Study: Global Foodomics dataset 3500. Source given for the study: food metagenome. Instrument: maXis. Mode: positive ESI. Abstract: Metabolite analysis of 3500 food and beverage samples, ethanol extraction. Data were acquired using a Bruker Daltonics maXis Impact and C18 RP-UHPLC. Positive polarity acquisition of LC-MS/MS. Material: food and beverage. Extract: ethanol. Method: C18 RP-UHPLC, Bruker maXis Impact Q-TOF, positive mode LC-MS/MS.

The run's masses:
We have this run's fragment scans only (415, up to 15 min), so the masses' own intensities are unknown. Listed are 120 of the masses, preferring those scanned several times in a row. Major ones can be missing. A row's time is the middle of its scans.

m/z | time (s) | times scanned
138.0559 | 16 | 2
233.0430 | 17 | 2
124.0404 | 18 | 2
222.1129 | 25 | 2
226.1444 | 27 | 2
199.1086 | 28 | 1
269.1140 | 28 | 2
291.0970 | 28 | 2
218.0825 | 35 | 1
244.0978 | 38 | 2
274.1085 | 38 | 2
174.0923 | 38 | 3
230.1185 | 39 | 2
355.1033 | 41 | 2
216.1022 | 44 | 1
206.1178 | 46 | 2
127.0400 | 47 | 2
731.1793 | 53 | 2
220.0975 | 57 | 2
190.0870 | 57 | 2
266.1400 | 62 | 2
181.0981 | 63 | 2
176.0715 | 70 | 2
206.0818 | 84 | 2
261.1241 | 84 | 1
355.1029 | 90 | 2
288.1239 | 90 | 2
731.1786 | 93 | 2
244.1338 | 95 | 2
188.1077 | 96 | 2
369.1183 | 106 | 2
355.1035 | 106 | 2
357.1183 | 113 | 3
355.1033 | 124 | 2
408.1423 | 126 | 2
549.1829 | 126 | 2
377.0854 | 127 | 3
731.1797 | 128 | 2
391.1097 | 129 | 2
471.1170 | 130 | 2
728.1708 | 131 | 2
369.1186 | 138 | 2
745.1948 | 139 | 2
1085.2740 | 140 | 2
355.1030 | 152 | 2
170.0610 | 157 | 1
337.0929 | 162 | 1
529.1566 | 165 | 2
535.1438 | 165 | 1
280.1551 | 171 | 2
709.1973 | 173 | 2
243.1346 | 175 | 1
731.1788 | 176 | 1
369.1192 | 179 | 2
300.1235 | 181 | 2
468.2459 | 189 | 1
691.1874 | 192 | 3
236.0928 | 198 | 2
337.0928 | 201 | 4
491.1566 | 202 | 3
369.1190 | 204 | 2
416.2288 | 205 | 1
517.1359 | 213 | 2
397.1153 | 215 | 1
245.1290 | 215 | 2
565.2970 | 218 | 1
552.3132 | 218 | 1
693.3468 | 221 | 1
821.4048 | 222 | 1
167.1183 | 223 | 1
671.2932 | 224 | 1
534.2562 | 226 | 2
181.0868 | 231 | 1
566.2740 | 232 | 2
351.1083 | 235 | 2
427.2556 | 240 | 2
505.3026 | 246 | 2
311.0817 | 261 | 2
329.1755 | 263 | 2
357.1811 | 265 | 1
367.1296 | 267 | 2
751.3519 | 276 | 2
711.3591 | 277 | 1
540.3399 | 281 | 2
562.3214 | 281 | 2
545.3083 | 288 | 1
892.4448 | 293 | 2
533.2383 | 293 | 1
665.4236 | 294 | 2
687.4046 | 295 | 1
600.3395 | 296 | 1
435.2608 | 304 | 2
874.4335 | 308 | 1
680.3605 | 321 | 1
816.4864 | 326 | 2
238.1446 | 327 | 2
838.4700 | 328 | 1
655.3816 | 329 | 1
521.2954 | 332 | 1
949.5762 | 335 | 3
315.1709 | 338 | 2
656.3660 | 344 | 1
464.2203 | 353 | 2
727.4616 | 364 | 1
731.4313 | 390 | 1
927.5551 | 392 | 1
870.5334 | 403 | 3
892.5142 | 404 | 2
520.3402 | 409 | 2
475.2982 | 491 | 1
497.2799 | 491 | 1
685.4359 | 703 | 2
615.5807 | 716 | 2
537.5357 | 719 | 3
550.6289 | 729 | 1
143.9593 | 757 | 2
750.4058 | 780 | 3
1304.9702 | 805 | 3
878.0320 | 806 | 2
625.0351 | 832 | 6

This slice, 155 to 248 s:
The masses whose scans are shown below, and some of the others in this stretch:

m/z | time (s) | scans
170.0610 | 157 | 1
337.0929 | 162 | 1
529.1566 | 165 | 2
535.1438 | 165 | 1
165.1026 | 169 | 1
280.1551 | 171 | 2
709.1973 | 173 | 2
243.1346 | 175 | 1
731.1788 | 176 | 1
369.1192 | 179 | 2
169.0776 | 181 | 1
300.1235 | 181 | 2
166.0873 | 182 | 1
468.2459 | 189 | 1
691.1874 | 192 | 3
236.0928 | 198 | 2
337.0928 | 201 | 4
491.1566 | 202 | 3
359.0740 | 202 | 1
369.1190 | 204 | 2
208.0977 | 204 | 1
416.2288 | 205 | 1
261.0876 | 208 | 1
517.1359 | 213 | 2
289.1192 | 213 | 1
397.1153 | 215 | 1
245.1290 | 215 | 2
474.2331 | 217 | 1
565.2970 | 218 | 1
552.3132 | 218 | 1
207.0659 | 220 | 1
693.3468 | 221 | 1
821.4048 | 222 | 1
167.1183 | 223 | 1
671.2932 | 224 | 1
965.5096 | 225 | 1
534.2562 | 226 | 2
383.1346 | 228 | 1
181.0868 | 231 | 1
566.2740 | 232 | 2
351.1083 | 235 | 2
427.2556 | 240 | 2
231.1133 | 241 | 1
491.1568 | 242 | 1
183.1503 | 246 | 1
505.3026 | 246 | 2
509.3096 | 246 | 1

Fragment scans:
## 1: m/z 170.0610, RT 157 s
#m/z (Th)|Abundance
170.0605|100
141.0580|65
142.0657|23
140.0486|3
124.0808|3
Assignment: Best ion formula, uncertain: C11H8NO+.
Assigned peaks:
m/z 170.0605 C11H8NO+ (precursor)
m/z 142.0657 C10H8N+ loss of CO
m/z 141.0580 C10H7N+•

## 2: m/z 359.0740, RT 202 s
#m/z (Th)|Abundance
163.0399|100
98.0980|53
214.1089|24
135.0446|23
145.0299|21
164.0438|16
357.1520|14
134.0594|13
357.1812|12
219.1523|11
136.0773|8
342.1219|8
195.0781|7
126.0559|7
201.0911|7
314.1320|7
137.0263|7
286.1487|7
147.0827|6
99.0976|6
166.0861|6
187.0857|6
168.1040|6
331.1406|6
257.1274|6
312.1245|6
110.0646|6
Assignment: Fragments with one fitting formula: 136.0773 C8H10NO+, 126.0559 C6H8NO2+.

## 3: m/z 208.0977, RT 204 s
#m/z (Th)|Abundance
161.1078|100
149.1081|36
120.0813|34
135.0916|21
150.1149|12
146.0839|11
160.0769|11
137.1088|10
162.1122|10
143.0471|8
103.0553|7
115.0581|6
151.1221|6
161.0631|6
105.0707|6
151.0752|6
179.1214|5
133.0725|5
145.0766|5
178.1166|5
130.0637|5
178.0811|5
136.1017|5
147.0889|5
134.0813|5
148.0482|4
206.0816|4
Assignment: The ion is C11H14NO3+. Some main peaks are unassigned, so the spectrum may be mixed.

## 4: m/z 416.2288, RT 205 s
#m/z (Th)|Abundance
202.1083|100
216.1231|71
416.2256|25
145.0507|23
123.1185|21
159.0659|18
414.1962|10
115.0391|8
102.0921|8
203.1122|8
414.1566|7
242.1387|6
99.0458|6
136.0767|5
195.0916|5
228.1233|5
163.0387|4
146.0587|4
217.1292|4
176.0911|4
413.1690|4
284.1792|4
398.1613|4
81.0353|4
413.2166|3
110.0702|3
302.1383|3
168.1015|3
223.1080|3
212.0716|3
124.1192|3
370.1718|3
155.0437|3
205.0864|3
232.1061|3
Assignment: Likely formula C20H33NO8 ([M+H]+, ion C20H34NO8+). This scan alone may not settle the call.
Assigned peaks:
m/z 416.2256 C20H34NO8+ (precursor)
m/z 228.1233 C11H18NO4+
m/z 202.1083 C9H16NO4+
m/z 159.0659 C7H11O4+
m/z 145.0507 C6H9O4+
m/z 136.0767 C8H10NO+
m/z 123.1185 C9H15+
m/z 115.0391 C5H7O3+
m/z 102.0921 C5H12NO+

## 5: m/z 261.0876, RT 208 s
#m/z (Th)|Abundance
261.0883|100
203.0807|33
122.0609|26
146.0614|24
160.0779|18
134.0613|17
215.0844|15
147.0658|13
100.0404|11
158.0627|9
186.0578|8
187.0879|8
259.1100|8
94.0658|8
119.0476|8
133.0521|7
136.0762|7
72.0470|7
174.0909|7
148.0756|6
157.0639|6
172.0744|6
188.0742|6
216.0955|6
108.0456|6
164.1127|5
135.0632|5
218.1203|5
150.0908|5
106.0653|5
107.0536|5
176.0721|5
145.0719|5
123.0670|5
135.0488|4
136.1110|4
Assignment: Best ion formula, uncertain: C13H13N2O4+. This scan alone may not settle the call.

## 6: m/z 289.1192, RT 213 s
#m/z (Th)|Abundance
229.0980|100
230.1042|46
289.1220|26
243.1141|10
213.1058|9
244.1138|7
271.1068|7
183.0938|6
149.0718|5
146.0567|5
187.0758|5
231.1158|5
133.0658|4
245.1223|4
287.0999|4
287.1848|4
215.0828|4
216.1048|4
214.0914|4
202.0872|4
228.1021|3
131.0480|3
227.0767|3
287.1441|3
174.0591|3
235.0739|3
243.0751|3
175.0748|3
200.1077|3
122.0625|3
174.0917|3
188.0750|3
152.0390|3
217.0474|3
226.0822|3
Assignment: Likely formula C15H16N2O4 ([M+H]+, ion C15H17N2O4+). This scan alone may not settle the call.
Assigned peaks:
m/z 289.1220 C15H17N2O4+ (precursor)
m/z 243.1141 C14H15N2O2+ loss of CH2O2
m/z 229.0980 C13H13N2O2+ loss of C2H4O2
m/z 187.0758 C12H11O2+
m/z 149.0718 C8H9N2O+
m/z 133.0658 C9H9O+

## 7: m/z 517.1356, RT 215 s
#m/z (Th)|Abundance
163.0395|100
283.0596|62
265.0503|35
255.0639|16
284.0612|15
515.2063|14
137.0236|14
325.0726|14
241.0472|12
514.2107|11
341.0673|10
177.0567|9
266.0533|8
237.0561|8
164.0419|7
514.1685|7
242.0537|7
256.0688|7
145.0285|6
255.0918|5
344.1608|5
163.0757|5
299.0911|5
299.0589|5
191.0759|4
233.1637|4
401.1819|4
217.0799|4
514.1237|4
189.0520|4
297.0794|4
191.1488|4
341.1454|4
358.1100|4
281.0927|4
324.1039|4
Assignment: Best ion formula, uncertain: C25H25O12+. This ion alone may not settle the call.
Assigned peaks:
m/z 341.0673 C18H13O7+
m/z 325.0726 C18H13O6+
m/z 265.0503 C16H9O4+
m/z 237.0561 C15H9O3+
m/z 163.0757 C10H11O2+
m/z 163.0395 C9H7O3+
m/z 145.0285 C9H5O2+
m/z 137.0236 C7H5O3+

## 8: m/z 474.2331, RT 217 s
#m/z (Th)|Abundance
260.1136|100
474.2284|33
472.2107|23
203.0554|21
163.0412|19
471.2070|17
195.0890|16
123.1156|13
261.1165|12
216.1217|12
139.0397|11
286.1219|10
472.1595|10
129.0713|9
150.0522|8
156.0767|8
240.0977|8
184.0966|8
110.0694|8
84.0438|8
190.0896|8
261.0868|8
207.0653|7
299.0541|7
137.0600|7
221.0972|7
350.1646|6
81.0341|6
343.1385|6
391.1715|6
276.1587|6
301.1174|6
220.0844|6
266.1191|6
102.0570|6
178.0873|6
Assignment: Fragments with one fitting formula: 139.0397 C7H7O3+, 129.0713 C10H9+, 81.0341 C5H5O+.

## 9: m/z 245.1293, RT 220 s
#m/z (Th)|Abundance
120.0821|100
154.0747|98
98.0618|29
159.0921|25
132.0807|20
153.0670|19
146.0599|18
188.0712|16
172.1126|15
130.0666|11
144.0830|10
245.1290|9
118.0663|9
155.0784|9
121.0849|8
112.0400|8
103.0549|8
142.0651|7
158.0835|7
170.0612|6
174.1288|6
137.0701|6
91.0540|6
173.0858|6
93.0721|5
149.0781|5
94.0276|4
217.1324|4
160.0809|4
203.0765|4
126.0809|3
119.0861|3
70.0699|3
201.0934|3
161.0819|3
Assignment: Likely cyclo(L-Phe-D-Pro), O=C1NC(Cc2ccccc2)C(=O)N2CCCC12 or a close isomer (C14H16N2O2, [M+H]+). Likely class: Carboxylic acids and derivatives.
Assigned peaks:
m/z 245.1290 C14H17N2O2+ (precursor)
m/z 188.0712 C11H10NO2+ loss of C3H7N
m/z 174.1288 C12H16N+ loss of C2HNO2
m/z 172.1126 C12H14N+ loss of C2H3NO2
m/z 170.0612 C11H8NO+ loss of C3H9NO
m/z 159.0921 C10H11N2+ loss of C4H6O2
m/z 154.0747 C7H10N2O2+•
m/z 153.0670 C7H9N2O2+ loss of C7H8
m/z 142.0651 C10H8N+
m/z 132.0807 C9H10N+
m/z 130.0666 C9H8N+
m/z 120.0821 C8H10N+
m/z 118.0663 C8H8N+
m/z 112.0400 C5H6NO2+
m/z 103.0549 C8H7+
m/z 91.0540 C7H7+

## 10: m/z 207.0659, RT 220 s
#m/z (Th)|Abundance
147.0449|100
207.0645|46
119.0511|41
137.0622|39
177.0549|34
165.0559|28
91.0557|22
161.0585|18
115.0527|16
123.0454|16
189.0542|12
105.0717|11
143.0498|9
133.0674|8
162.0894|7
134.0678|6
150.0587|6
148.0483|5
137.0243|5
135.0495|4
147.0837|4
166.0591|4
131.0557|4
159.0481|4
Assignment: The ion is C11H11O4+. This scan alone may not settle the call.
Assigned peaks:
m/z 207.0645 C11H11O4+ (precursor)
m/z 177.0549 C10H9O3+ loss of CH2O
m/z 165.0559 C9H9O3+ loss of C2H2O
m/z 147.0449 C9H7O2+ loss of C2H4O2
m/z 143.0498 C10H7O+ loss of CH2O2 + H2O
m/z 137.0243 C7H5O3+ loss of C4H6O
m/z 123.0454 C7H7O2+ loss of C4H4O2
m/z 91.0557 C7H7+

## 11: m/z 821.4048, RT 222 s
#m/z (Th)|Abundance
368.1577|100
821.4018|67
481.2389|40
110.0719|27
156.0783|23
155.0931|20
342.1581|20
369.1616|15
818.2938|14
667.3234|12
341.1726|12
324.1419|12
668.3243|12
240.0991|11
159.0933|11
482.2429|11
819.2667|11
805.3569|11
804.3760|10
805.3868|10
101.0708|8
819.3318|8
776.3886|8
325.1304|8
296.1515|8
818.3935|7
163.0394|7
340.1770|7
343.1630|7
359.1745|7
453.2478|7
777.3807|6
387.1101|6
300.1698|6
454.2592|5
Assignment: Fragments with one fitting formula: 155.0931 C6H11N4O+, 110.0719 C5H8N3+, 101.0708 C4H9N2O+.

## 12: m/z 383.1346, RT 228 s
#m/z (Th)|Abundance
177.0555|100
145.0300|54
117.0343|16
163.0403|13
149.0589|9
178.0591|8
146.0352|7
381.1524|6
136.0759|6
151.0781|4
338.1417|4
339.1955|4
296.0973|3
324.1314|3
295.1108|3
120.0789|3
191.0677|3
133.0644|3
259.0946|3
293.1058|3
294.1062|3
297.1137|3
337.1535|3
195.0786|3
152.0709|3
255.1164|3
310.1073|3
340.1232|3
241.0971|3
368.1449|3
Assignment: Likely formula C18H22O9 ([M+H]+, ion C18H23O9+). This scan alone may not settle the call.
Assigned peaks:
m/z 177.0555 C10H9O3+
m/z 163.0403 C9H7O3+
m/z 145.0300 C9H5O2+
m/z 117.0343 C8H5O+
Candidates for C18H22O9 [M+H]+, with the chance of each:
36% Ethyl chlorogenate, CCOC(=O)C1(O)CC(O)C(O)C(OC(=O)C=Cc2ccc(O)c(O)c2)C1
5% Ethyl 4-O-caffeoylquinate, CCOC(=O)C1(O)CC(O)C(OC(=O)C=Cc2ccc(O)c(O)c2)C(O)C1
3% COC(=O)C1(O)CC(O)C(OC(=O)C=Cc2ccc(O)c(OC)c2)C(O)C1
56% not listed

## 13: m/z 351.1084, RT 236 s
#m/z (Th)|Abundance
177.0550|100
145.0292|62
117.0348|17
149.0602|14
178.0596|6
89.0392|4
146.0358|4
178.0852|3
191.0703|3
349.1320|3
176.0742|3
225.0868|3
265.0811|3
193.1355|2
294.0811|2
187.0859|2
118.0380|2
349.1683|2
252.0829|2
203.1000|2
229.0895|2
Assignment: The ion is C17H19O8+.
Assigned peaks:
m/z 177.0550 C10H9O3+
m/z 149.0602 C9H9O2+
m/z 145.0292 C9H5O2+
m/z 117.0348 C8H5O+
m/z 89.0392 C7H5+

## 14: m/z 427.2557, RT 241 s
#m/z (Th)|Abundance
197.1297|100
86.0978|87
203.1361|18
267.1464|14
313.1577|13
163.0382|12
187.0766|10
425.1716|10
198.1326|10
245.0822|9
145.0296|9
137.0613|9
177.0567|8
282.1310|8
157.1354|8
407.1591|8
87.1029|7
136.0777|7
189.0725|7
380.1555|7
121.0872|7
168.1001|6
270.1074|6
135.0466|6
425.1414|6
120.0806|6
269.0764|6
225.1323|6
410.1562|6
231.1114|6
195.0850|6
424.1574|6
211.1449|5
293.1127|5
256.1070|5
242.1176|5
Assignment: Best ion formula, uncertain: C20H35N4O6+.
Assigned peaks:
m/z 313.1577 C18H21N2O3+
m/z 267.1464 C12H19N4O3+
m/z 211.1449 C11H19N2O2+
m/z 197.1297 C10H17N2O2+
m/z 187.0766 C12H11O2+
m/z 163.0382 C7H5N3O2+•
m/z 157.1354 C8H17N2O+
m/z 145.0296 C9H5O2+
m/z 137.0613 C8H9O2+
m/z 121.0872 C5H13O3+
m/z 120.0806 C8H10N+
m/z 86.0978 C5H12N+

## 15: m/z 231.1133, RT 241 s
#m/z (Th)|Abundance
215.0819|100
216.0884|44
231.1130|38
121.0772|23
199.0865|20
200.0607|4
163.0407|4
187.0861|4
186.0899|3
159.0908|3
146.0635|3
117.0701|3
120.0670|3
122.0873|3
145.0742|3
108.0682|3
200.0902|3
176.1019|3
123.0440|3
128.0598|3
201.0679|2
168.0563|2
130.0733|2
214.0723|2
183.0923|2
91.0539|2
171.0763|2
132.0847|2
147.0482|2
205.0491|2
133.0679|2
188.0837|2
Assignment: Best ion formula, uncertain: C13H15N2O2+. The call may need more than this one scan.
Assigned peaks:
m/z 231.1130 C13H15N2O2+ (precursor)
m/z 215.0819 C12H11N2O2+ loss of CH4
m/z 121.0772 C7H9N2+

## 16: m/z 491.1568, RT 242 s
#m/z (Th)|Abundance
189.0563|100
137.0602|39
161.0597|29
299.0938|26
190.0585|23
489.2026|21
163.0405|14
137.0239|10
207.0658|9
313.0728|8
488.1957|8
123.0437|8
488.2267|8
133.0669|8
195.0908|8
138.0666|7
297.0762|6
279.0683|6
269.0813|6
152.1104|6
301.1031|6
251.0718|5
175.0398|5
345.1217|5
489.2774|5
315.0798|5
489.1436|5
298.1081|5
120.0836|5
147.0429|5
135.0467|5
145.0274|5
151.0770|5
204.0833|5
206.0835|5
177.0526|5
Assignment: Best ion formula, uncertain: C24H27O11+.
Assigned peaks:
m/z 345.1217 C15H21O9+
m/z 313.0728 C17H13O6+
m/z 299.0938 C17H15O5+
m/z 297.0762 C17H13O5+
m/z 269.0813 C16H13O4+
m/z 251.0718 C16H11O3+
m/z 207.0658 C11H11O4+
m/z 189.0563 C11H9O3+
m/z 175.0398 C10H7O3+
m/z 163.0405 C9H7O3+
m/z 161.0597 C10H9O2+
m/z 151.0770 C9H11O2+
m/z 137.0602 C8H9O2+
m/z 137.0239 C7H5O3+

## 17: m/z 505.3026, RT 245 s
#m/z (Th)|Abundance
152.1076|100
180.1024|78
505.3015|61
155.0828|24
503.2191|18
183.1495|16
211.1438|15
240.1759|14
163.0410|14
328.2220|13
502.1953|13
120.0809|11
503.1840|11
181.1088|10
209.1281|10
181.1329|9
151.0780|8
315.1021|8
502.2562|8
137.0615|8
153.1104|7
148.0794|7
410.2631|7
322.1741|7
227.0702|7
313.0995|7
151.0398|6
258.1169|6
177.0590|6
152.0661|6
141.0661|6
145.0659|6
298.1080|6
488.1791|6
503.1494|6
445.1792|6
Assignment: Fragments with one fitting formula: 155.0828 C7H11N2O2+, 141.0661 C6H9N2O2+, 120.0809 C8H10N+.

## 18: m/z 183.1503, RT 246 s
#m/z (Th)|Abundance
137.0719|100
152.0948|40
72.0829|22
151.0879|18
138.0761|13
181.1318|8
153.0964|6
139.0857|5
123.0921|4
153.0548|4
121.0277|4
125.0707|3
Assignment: Not annotated.

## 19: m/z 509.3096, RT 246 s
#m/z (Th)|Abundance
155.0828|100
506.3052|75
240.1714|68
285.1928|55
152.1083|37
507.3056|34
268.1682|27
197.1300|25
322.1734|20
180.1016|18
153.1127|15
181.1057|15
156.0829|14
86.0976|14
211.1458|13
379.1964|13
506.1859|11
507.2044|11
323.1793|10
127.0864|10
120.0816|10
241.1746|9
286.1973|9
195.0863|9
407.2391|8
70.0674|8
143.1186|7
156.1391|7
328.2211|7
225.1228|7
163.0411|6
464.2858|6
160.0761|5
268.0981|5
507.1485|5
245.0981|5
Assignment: Fragments with one fitting formula: 156.1391 C9H18NO+, 155.0828 C7H11N2O2+, 152.1083 C9H14NO+, 120.0816 C8H10N+, 86.0976 C5H12N+.

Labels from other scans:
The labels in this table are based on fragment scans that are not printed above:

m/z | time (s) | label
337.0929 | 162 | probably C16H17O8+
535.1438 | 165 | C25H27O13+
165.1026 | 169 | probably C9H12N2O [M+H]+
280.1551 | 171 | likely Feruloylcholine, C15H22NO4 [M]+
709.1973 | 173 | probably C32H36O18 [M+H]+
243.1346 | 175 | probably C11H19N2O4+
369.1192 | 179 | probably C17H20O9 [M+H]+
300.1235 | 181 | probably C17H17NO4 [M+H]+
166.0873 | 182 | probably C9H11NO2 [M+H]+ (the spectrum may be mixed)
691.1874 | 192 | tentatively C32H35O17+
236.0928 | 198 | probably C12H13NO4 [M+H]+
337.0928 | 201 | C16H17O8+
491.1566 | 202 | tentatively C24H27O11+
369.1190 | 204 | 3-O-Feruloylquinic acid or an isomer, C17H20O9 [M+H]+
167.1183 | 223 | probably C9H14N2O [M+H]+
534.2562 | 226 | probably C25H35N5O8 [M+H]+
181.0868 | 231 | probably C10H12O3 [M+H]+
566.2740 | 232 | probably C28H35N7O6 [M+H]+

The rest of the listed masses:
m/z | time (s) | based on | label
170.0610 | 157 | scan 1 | tentatively C11H8NO+
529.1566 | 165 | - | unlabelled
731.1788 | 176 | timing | probably [M+Na]+ of the molecule that gives 709.1973 (C32H36O18)
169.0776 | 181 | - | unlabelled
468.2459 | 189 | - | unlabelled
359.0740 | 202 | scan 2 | unlabelled
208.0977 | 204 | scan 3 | probably C11H14NO3+ (the spectrum may be mixed)
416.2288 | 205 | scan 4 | probably C20H33NO8 [M+H]+
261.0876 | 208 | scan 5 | tentatively C13H13N2O4+
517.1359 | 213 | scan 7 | tentatively C25H25O12+
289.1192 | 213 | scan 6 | probably C15H16N2O4 [M+H]+
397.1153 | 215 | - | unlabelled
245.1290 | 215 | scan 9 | likely cyclo(L-Phe-D-Pro) or an isomer, C14H16N2O2 [M+H]+
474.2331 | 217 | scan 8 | unlabelled
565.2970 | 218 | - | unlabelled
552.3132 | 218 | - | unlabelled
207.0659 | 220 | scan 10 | probably C11H11O4+
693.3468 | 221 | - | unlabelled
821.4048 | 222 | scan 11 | unlabelled
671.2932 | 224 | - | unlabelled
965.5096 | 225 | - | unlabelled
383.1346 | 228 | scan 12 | probably C18H22O9 [M+H]+
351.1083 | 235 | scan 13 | C17H19O8+
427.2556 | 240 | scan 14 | tentatively C20H35N4O6+
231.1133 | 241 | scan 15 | tentatively C13H15N2O2+
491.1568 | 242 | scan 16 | tentatively C24H27O11+
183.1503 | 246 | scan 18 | unlabelled
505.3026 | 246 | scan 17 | unlabelled
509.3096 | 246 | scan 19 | unlabelled

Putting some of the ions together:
- At 173 s, 2 masses probably come from one molecule, C32H36O18: 709.1973 [M+H]+ and 731.1788 [M+Na]+.